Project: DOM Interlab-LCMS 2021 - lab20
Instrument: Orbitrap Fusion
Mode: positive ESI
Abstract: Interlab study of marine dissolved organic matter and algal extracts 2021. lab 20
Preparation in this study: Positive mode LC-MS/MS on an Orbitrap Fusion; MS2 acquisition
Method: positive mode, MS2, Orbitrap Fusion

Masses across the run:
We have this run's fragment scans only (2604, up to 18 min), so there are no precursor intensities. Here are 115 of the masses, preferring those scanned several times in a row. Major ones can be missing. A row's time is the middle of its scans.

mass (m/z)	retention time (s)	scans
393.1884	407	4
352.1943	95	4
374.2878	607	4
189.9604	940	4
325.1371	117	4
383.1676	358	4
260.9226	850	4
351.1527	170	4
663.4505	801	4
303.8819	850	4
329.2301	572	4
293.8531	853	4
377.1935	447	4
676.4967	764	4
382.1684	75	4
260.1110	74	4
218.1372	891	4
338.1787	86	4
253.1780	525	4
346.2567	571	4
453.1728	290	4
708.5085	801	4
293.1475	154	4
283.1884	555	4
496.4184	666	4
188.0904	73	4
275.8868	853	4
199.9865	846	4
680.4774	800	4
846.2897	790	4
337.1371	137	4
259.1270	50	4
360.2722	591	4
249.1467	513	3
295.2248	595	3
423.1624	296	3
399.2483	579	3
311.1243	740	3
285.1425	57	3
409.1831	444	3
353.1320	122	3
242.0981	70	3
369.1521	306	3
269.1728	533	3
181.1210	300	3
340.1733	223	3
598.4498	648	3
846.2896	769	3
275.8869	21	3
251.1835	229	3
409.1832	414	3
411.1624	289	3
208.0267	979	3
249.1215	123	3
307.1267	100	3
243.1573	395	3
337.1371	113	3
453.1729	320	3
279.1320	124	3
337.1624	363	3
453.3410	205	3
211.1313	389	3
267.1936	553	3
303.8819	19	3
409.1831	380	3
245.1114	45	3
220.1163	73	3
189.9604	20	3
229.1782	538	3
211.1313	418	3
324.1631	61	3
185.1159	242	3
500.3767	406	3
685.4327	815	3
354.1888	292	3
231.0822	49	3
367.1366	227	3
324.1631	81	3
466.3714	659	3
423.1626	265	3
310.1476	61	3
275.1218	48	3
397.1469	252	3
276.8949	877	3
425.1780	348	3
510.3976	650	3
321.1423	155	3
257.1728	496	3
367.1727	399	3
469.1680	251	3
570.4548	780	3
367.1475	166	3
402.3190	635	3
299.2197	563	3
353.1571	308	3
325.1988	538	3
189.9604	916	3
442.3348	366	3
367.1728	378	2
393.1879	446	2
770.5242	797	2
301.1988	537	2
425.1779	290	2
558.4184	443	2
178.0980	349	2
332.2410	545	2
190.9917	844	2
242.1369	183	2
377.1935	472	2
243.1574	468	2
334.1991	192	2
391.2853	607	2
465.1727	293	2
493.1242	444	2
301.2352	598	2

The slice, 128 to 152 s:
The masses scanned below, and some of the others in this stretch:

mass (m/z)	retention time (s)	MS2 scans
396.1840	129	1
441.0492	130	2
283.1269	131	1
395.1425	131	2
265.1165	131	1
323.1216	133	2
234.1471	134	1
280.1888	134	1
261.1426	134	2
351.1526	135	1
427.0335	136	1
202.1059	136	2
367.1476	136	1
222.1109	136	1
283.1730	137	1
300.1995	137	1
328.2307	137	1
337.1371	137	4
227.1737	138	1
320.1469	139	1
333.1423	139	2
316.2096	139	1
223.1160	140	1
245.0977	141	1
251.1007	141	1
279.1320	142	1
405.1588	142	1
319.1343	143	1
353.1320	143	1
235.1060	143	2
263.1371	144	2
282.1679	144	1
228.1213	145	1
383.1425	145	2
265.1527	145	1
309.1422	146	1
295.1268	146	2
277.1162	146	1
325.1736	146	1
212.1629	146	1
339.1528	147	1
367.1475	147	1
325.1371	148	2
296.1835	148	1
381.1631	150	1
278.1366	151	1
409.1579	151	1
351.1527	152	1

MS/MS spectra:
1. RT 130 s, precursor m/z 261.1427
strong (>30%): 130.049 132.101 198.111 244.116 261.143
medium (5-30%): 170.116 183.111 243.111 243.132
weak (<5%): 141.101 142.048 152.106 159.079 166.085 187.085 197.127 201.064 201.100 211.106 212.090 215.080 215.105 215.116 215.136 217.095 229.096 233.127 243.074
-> [M+H]+ of C11H20N2O5; a weak lead is gamma-Glutamylleucine, CC(C)CC(NC(=O)CCC(N)C(=O)O)C(=O)O or something close to it. Likely class: Carboxylic acids and derivatives.
Assigned peaks: m/z 130.049 C5H8NO3+; m/z 132.101 C6H14NO2+; m/z 170.116 C9H16NO2+ (C2H5NO3 lost); m/z 183.111 C9H15N2O2+ (C2H6O3 lost); m/z 198.111 C10H16NO3+ (CH5NO2 lost); m/z 215.136 C10H19N2O3+ (CH2O2 lost); m/z 243.132 C11H19N2O4+ (H2O lost); m/z 244.116 C11H18NO5+ (NH3 lost); m/z 261.143 C11H21N2O5+ (precursor)

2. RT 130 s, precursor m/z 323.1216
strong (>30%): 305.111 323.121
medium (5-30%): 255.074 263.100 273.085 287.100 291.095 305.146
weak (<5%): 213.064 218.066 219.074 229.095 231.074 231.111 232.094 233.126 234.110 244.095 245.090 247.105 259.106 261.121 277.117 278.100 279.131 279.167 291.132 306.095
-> Likely formula C15H18N2O6 ([M+H]+, ion C15H19N2O6+).
Assigned peaks: m/z 213.064 C12H9N2O2+; m/z 219.074 C11H11N2O3+; m/z 229.095 C13H13N2O2+ (C2H6O4 lost); m/z 231.074 C12H11N2O3+ (C3H8O3 lost); m/z 231.111 C13H15N2O2+ (C2H4O4 lost); m/z 232.094 C13H14NO3+ (C2H5NO3 lost); m/z 233.126 C13H17N2O2+ (C2H2O4 lost); m/z 234.110 C13H16NO3+ (C2H3NO3 lost); m/z 244.095 C14H14NO3+ (CH5NO3 lost); m/z 245.090 C13H13N2O3+ (C2H6O3 lost); m/z 247.105 C13H15N2O3+ (C2H4O3 lost); m/z 255.074 C14H11N2O3+; m/z 259.106 C14H15N2O3+ (CH2O2 + H2O lost); m/z 261.121 C14H17N2O3+ (CH2O3 lost); m/z 263.100 C13H15N2O4+ (C2H4O2 lost); m/z 273.085 C14H13N2O4+; m/z 277.117 C14H17N2O4+ (CH2O2 lost); m/z 278.100 C14H16NO5+ (CH3NO lost); m/z 279.131 C14H19N2O4+ (CO2 lost); m/z 287.100 C15H15N2O4+ (2 H2O lost); m/z 291.095 C14H15N2O5+ (CH4O lost); m/z 305.111 C15H17N2O5+ (H2O lost); m/z 306.095 C15H16NO6+ (NH3 lost); m/z 323.121 C15H19N2O6+ (precursor)

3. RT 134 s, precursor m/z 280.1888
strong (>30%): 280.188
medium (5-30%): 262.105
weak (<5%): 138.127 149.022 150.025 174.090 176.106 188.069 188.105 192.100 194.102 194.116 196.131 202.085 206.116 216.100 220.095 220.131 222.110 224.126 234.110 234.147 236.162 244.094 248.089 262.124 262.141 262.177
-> Best ion formula, uncertain: C16H26NO3+.

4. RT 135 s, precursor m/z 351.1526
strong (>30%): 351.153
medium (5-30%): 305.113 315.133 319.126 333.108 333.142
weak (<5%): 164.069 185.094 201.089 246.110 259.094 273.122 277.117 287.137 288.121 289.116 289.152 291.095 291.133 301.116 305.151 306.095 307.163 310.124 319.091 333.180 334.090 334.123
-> Best ion formula, uncertain: C17H23N2O6+.
Assigned peaks: m/z 164.069 C9H10NO2+; m/z 185.094 C13H13O+; m/z 201.089 C13H13O2+; m/z 246.110 C14H16NO3+; m/z 259.094 C15H15O4+ (C2H8N2O2 lost); m/z 273.122 C15H17N2O3+ (C2H6O3 lost); m/z 277.117 C14H17N2O4+ (C3H6O2 lost); m/z 287.137 C16H19N2O3+ (CH2O2 + H2O lost); m/z 288.121 C16H18NO4+ (CH5NO2 lost); m/z 289.116 C15H17N2O4+ (C2H6O2 lost); m/z 289.152 C16H21N2O3+ (CH2O3 lost); m/z 291.095 C14H15N2O5+ (C3H8O lost); m/z 301.116 C16H17N2O4+; m/z 306.095 C15H16NO6+ (C2H7N lost); m/z 307.163 C16H23N2O4+ (CO2 lost); m/z 319.126 C16H19N2O5+ (CH4O lost); m/z 333.142 C17H21N2O5+ (H2O lost); m/z 351.153 C17H23N2O6+ (precursor)

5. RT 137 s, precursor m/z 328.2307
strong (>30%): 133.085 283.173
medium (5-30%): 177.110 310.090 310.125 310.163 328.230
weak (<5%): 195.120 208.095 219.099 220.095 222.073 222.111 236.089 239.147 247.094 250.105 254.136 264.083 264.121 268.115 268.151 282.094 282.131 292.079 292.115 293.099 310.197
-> Likely formula C14H30O7 ([M+NH4]+, ion C14H34NO7+).
Chance of each structure for C14H30O7 [M+NH4]+: CCOCCOCCOCCOCCOCCOCCO: 10%; CCC(O)COCCOCCOCCOCCOCCO: 4%; not listed: 86%
Assigned peaks: m/z 133.085 C6H13O3+; m/z 177.110 C8H17O4+; m/z 195.120 C8H19O5+; m/z 239.147 C10H23O6+ (C4H11NO lost); m/z 283.173 C12H27O7+ (C2H7N lost); m/z 328.230 C14H34NO7+ (precursor)

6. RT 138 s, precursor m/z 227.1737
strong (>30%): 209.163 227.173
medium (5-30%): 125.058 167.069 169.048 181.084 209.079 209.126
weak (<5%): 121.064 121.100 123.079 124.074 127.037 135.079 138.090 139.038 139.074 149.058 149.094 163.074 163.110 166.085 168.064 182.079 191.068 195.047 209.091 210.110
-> Best ion formula, uncertain: C12H23N2O2+.
Assigned peaks: m/z 121.064 C8H9O+; m/z 121.100 C9H13+; m/z 123.079 C8H11O+; m/z 124.074 C7H10NO+; m/z 125.058 C7H9O2+; m/z 135.079 C9H11O+; m/z 138.090 C8H12NO+ (C4H11NO lost); m/z 139.074 C8H11O2+ (C4H12N2 lost); m/z 149.094 C10H13O+; m/z 163.110 C11H15O+; m/z 209.163 C12H21N2O+ (H2O lost); m/z 227.173 C12H23N2O2+ (precursor)

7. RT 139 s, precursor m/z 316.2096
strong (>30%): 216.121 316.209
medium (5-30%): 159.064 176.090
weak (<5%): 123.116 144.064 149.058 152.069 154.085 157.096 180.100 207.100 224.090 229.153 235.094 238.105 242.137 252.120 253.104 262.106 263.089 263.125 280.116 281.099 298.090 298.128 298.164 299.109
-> Likely formula C16H29NO5 ([M+H]+, ion C16H30NO5+).
Chance of each structure for C16H29NO5 [M+H]+: COC(=O)CCC(=O)OCCN1C(C)(C)CC(O)CC1(C)C: 7%; C=C(CC(=O)OC)OOCCN1C(C)(C)CC(O)CC1(C)C: 3%; not listed: 90%
Assigned peaks: m/z 123.116 C9H15+; m/z 144.064 C6H10NO3+; m/z 159.064 C7H11O4+; m/z 176.090 C7H14NO4+; m/z 216.121 C10H18NO4+; m/z 242.137 C12H20NO4+ (C4H10O lost); m/z 316.209 C16H30NO5+ (precursor)

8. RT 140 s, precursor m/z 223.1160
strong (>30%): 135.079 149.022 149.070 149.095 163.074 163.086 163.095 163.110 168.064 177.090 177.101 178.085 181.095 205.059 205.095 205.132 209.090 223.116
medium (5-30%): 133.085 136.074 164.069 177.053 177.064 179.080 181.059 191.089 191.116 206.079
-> Precursor loses CH4O to 191.089, C2H4O2 to 163.095. Low-mass fragments fit 136.074 C8H10NO+, 135.079 C9H11O+, 133.085 C6H13O3+. Commonly read as 136.074 (tyrosine immonium), 133.085 (polyethylene glycol unit), though other structures fit.

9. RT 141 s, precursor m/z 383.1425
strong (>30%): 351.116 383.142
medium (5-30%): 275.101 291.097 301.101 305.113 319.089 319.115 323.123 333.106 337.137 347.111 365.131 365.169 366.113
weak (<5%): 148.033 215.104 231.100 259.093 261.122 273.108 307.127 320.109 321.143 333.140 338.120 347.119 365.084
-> Likely formula C17H22N2O8 ([M+H]+, ion C17H23N2O8+).
Assigned peaks: m/z 215.104 C14H15O2+; m/z 231.100 C14H15O3+; m/z 261.122 C14H17N2O3+; m/z 275.101 C14H15N2O4+; m/z 301.101 C12H17N2O7+ (C5H6O lost); m/z 307.127 C15H19N2O5+ (C2H4O3 lost); m/z 319.089 C15H15N2O6+; m/z 320.109 C16H18NO6+ (CH5NO2 lost); m/z 333.106 C16H17N2O6+; m/z 337.137 C16H21N2O6+ (CH2O2 lost); m/z 338.120 C16H20NO7+ (CH3NO lost); m/z 351.116 C16H19N2O7+ (CH4O lost); m/z 365.131 C17H21N2O7+ (H2O lost); m/z 383.142 C17H23N2O8+ (precursor)

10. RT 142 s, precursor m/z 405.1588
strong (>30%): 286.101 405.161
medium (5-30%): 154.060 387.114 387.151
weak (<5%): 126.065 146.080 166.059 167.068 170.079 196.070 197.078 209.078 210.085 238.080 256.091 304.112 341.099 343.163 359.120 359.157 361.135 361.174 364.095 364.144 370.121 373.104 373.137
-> Tentative formulas, best first: C15H25N4O9+, score 0.58. If right, neutral C15H24N4O9, [M+H]+. Under C15H25N4O9+: fragments: 286.101 C11H16N3O6+, 256.091 C10H14N3O5+, 238.080 C10H12N3O4+, 196.070 C8H10N3O3+, 166.059 C7H8N3O2+, 154.060 C6H8N3O2+, 146.080 C6H12NO3+, 126.065 C5H8N3O+.

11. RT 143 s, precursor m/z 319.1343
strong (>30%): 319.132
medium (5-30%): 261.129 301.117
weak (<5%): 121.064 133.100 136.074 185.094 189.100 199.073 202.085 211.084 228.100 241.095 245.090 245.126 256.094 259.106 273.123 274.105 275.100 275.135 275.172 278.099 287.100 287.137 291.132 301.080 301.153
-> Probably not a sample metabolite as such: calcium adduct ion, CaC12H27N2O3S+.

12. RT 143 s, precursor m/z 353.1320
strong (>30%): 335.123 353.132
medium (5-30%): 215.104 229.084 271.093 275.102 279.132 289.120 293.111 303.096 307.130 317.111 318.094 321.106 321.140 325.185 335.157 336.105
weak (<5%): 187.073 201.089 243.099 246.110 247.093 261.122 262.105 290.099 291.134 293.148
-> Best ion formula, uncertain: C16H21N2O7+. This scan alone may not settle the call.

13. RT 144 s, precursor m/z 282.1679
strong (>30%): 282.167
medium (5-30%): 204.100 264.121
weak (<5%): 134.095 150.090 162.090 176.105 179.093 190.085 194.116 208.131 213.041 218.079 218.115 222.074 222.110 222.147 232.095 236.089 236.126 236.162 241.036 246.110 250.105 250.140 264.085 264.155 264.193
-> Likely formula C15H23NO4 ([M+H]+, ion C15H24NO4+).

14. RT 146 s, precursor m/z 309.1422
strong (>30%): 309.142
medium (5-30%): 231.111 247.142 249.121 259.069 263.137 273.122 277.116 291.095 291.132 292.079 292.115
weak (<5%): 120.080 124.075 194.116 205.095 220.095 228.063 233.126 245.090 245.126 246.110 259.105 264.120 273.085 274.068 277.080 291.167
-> Best ion formula, uncertain: C15H21N2O5+.
Assigned peaks: m/z 120.080 C8H10N+; m/z 124.075 C7H10NO+; m/z 194.116 C11H16NO2+; m/z 205.095 C11H13N2O2+; m/z 220.095 C12H14NO3+ (C3H7NO2 lost); m/z 228.063 C13H10NO3+; m/z 231.111 C13H15N2O2+ (C2H6O3 lost); m/z 233.126 C13H17N2O2+ (C2H4O3 lost); m/z 245.090 C13H13N2O3+; m/z 245.126 C14H17N2O2+ (CH2O2 + H2O lost); m/z 246.110 C14H16NO3+ (CH5NO2 lost); m/z 247.142 C14H19N2O2+ (CH2O3 lost); m/z 249.121 C13H17N2O3+ (C2H4O2 lost); m/z 259.105 C14H15N2O3+; m/z 263.137 C14H19N2O3+ (CH2O2 lost); m/z 264.120 C14H18NO4+ (CH3NO lost); m/z 273.122 C15H17N2O3+ (2 H2O lost); m/z 277.116 C14H17N2O4+ (CH4O lost); m/z 291.132 C15H19N2O4+ (H2O lost); m/z 292.115 C15H18NO5+ (NH3 lost); m/z 309.142 C15H21N2O5+ (precursor)

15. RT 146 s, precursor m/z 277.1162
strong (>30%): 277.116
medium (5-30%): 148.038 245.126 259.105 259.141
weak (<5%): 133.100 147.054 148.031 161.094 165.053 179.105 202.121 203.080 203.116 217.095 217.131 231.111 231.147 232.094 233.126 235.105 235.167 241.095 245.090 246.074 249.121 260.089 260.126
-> The ion is C14H17N2O4+.
Assigned peaks: m/z 133.100 C10H13+; m/z 147.054 C8H7N2O+; m/z 148.038 C8H6NO2+; m/z 161.094 C11H13O+; m/z 165.053 C9H9O3+; m/z 179.105 C11H15O2+ (C3H2N2O2 lost); m/z 202.121 C13H16NO+ (CHNO3 lost); m/z 203.080 C11H11N2O2+ (C3H6O2 lost); m/z 203.116 C12H15N2O+ (C2H2O3 lost); m/z 217.095 C12H13N2O2+ (C2H4O2 lost); m/z 231.111 C13H15N2O2+ (CH2O2 lost); m/z 232.094 C13H14NO3+ (CH3NO lost); m/z 233.126 C13H17N2O2+ (CO2 lost); m/z 235.105 C12H15N2O3+ (C2H2O lost); m/z 241.095 C14H13N2O2+ (2 H2O lost); m/z 245.090 C13H13N2O3+ (CH4O lost); m/z 246.074 C13H12NO4+ (CH5N lost); m/z 249.121 C13H17N2O3+ (CO lost); m/z 259.105 C14H15N2O3+ (H2O lost); m/z 260.089 C14H14NO4+ (NH3 lost); m/z 277.116 C14H17N2O4+ (precursor)

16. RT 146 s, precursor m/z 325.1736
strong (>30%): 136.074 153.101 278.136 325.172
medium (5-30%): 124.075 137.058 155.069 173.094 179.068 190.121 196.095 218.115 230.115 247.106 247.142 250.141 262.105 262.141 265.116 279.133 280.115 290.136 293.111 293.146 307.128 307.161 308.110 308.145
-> The ion is C16H25N2O5+.
Assigned peaks: m/z 124.075 C7H10NO+; m/z 136.074 C8H10NO+; m/z 137.058 C8H9O2+; m/z 153.101 C8H13N2O+; m/z 155.069 C8H11O3+; m/z 173.094 C12H13O+; m/z 179.068 C10H11O3+; m/z 190.121 C12H16NO+; m/z 196.095 C10H14NO3+; m/z 218.115 C13H16NO2+; m/z 230.115 C14H16NO2+; m/z 247.106 C13H15N2O3+; m/z 247.142 C14H19N2O2+ (C2H6O3 lost); m/z 250.141 C14H20NO3+ (C2H5NO2 lost); m/z 262.105 C14H16NO4+; m/z 262.141 C15H20NO3+ (CH5NO2 lost); m/z 265.116 C13H17N2O4+ (C3H8O lost); m/z 278.136 C15H20NO4+ (CH5NO lost); m/z 280.115 C14H18NO5+ (C2H7N lost); m/z 290.136 C16H20NO4+ (H2O + NH3 lost); m/z 293.146 C15H21N2O4+ (CH4O lost); m/z 325.172 C16H25N2O5+ (precursor)

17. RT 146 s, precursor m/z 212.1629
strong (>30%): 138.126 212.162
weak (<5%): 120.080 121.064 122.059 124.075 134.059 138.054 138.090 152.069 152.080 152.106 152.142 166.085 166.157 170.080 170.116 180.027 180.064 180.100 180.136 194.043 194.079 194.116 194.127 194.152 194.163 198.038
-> The ion is C12H22NO2+.
Assigned peaks: m/z 138.126 C9H16N+ (C3H6O2 lost); m/z 212.162 C12H22NO2+ (precursor)

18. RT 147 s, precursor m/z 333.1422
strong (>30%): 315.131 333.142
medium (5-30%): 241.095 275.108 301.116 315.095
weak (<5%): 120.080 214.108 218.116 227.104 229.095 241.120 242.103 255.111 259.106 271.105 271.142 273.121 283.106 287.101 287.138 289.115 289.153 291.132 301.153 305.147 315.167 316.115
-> Likely formula C17H20N2O5 ([M+H]+, ion C17H21N2O5+).
Assigned peaks: m/z 218.116 C13H16NO2+; m/z 241.095 C14H13N2O2+ (C3H8O3 lost); m/z 255.111 C15H15N2O2+ (C2H6O3 lost); m/z 273.121 C15H17N2O3+ (C2H4O2 lost); m/z 283.106 C16H15N2O3+; m/z 289.153 C16H21N2O3+ (CO2 lost); m/z 301.116 C16H17N2O4+ (CH4O lost); m/z 315.131 C17H19N2O4+ (H2O lost); m/z 333.142 C17H21N2O5+ (precursor)

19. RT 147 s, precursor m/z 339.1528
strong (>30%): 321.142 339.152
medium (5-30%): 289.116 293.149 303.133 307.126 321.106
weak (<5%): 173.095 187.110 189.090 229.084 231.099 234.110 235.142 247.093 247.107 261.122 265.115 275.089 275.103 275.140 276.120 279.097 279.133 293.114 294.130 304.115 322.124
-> The ion is C16H23N2O6+.
Chance of each structure for C16H22N2O6 [M+H]+: Pyriferine b, C=C1CCC(OC)C(=O)C1=C(O)C1(C)NC(=O)CCC(N)C(=O)O1: 13%; not listed: 87%
Assigned peaks: m/z 173.095 C12H13O+; m/z 187.110 C13H15O+; m/z 189.090 C12H13O2+; m/z 229.084 C14H13O3+; m/z 231.099 C14H15O3+; m/z 234.110 C13H16NO3+; m/z 235.142 C13H19N2O2+; m/z 261.122 C14H17N2O3+ (C2H6O3 lost); m/z 265.115 C13H17N2O4+ (C3H6O2 lost); m/z 275.089 C15H15O5+; m/z 276.120 C15H18NO4+ (CH5NO2 lost); m/z 289.116 C15H17N2O4+; m/z 304.115 C16H18NO5+ (H2O + NH3 lost); m/z 307.126 C15H19N2O5+ (CH4O lost); m/z 321.142 C16H21N2O5+ (H2O lost); m/z 339.152 C16H23N2O6+ (precursor)

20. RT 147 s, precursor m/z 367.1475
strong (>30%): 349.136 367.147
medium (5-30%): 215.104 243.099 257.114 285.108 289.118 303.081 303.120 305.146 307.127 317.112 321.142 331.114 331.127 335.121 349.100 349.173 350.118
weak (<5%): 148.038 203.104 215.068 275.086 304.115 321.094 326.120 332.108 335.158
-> Likely formula C17H22N2O7 ([M+H]+, ion C17H23N2O7+). This scan alone may not settle the call.
Assigned peaks: m/z 148.038 C8H6NO2+; m/z 203.104 C13H15O2+; m/z 215.068 C13H11O3+; m/z 215.104 C14H15O2+; m/z 243.099 C15H15O3+; m/z 257.114 C16H17O3+; m/z 275.086 C10H15N2O7+ (C7H8 lost); m/z 304.115 C16H18NO5+ (CH5NO2 lost); m/z 305.146 C16H21N2O4+ (CH2O3 lost); m/z 321.094 C16H17O7+ (CH6N2 lost); m/z 321.142 C16H21N2O5+ (CH2O2 lost); m/z 326.120 C15H20NO7+ (C2H3N lost); m/z 335.121 C16H19N2O6+ (CH4O lost); m/z 349.136 C17H21N2O6+ (H2O lost); m/z 367.147 C17H23N2O7+ (precursor)

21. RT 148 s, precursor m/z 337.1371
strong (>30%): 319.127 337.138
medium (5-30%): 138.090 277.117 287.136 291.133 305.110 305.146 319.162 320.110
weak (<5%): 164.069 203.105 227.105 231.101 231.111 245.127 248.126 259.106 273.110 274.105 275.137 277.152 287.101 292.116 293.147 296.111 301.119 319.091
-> Best ion formula, uncertain: C16H21N2O6+.

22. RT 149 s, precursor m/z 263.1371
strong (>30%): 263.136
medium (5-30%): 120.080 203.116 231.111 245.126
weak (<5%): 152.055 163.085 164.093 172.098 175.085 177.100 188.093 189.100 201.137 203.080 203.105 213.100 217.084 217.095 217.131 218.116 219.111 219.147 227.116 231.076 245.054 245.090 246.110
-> The ion is C14H19N2O3+.
Assigned peaks: m/z 120.080 C8H10N+; m/z 163.085 C9H11N2O+; m/z 175.085 C10H11N2O+ (C4H8O2 lost); m/z 177.100 C10H13N2O+ (C4H6O2 lost); m/z 189.100 C11H13N2O+ (C3H6O2 lost); m/z 201.137 C13H17N2+ (CH2O3 lost); m/z 203.080 C11H11N2O2+ (C3H8O lost); m/z 203.105 C13H15O2+ (CH4N2O lost); m/z 203.116 C12H15N2O+ (C2H4O2 lost); m/z 217.084 C13H13O3+ (CH6N2 lost); m/z 217.095 C12H13N2O2+ (C2H6O lost); m/z 217.131 C13H17N2O+ (CH2O2 lost); m/z 218.116 C13H16NO2+ (CH3NO lost); m/z 219.147 C13H19N2O+ (CO2 lost); m/z 227.116 C14H15N2O+ (2 H2O lost); m/z 231.111 C13H15N2O2+ (CH4O lost); m/z 245.126 C14H17N2O2+ (H2O lost); m/z 246.110 C14H16NO3+ (NH3 lost); m/z 263.136 C14H19N2O3+ (precursor)

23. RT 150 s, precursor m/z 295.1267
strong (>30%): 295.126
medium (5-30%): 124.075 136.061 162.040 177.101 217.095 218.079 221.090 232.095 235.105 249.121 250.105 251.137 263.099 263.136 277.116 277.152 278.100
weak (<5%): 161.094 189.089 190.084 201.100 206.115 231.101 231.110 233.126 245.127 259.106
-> Likely formula C14H18N2O5 ([M+H]+, ion C14H19N2O5+).
Assigned peaks: m/z 124.075 C7H10NO+; m/z 161.094 C11H13O+; m/z 177.101 C10H13N2O+; m/z 189.089 C12H13O2+; m/z 190.084 C11H12NO2+; m/z 201.100 C12H13N2O+ (C2H6O4 lost); m/z 206.115 C12H16NO2+ (C2H3NO3 lost); m/z 217.095 C12H13N2O2+ (C2H6O3 lost); m/z 218.079 C12H12NO3+ (C2H7NO2 lost); m/z 221.090 C11H13N2O3+ (C3H6O2 lost); m/z 232.095 C13H14NO3+ (CH5NO2 lost); m/z 233.126 C13H17N2O2+ (CH2O3 lost); m/z 235.105 C12H15N2O3+ (C2H4O2 lost); m/z 249.121 C13H17N2O3+ (CH2O2 lost); m/z 250.105 C13H16NO4+ (CH3NO lost); m/z 251.137 C13H19N2O3+ (CO2 lost); m/z 259.106 C14H15N2O3+ (2 H2O lost); m/z 277.116 C14H17N2O4+ (H2O lost); m/z 278.100 C14H16NO5+ (NH3 lost); m/z 295.126 C14H19N2O5+ (precursor)

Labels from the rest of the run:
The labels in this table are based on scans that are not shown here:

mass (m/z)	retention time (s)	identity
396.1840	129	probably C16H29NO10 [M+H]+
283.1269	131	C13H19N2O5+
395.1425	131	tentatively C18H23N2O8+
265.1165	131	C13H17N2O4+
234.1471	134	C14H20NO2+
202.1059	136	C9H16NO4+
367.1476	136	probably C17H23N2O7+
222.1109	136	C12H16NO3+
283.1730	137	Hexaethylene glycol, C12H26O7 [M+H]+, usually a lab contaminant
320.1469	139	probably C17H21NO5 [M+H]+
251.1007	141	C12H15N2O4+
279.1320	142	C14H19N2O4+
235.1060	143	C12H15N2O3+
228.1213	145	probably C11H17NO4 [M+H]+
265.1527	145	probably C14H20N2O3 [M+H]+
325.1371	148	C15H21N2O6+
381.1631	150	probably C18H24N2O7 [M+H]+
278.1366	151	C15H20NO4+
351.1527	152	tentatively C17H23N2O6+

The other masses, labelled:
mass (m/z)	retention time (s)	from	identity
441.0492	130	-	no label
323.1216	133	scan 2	probably C15H18N2O6 [M+H]+
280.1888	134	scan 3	tentatively C16H26NO3+
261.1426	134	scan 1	tentatively gamma-Glutamylleucine or an isomer, C11H20N2O5 [M+H]+
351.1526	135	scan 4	tentatively C17H23N2O6+
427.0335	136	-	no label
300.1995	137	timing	probably [M+NH4]+ of the molecule that gives 283.1730 (Hexaethylene glycol), usually a lab contaminant
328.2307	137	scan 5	probably C14H30O7 [M+NH4]+, in a PEG-type series, so probably a contaminant
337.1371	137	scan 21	tentatively C16H21N2O6+
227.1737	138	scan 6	tentatively C12H23N2O2+
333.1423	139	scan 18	probably C17H20N2O5 [M+H]+
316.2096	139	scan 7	probably C16H29NO5 [M+H]+
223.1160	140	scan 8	no label
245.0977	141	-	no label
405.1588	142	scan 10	no label
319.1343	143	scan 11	probably a calcium adduct ion
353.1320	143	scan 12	tentatively C16H21N2O7+
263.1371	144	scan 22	C14H19N2O3+
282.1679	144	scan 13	probably C15H23NO4 [M+H]+
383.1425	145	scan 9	probably C17H22N2O8 [M+H]+
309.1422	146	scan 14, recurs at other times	tentatively C15H21N2O5+ (perhaps background, or a peak's tail)
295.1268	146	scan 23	probably C14H18N2O5 [M+H]+
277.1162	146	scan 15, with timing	probably [M+H-H2O]+ of the molecule that gives 295.1268 (C14H18N2O5)
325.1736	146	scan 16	C16H25N2O5+
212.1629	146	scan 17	C12H22NO2+
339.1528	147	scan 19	C16H23N2O6+
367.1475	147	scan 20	probably C17H22N2O7 [M+H]+
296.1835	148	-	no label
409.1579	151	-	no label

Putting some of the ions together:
- At 137 s, 2 masses probably come from one molecule, Hexaethylene glycol (C12H26O7), usually a lab contaminant: 283.1730 [M+H]+ and 300.1995 [M+NH4]+.
- At 146 s, 2 masses probably come from one molecule, C14H18N2O5: 295.1268 [M+H]+ and 277.1162 [M+H-H2O]+.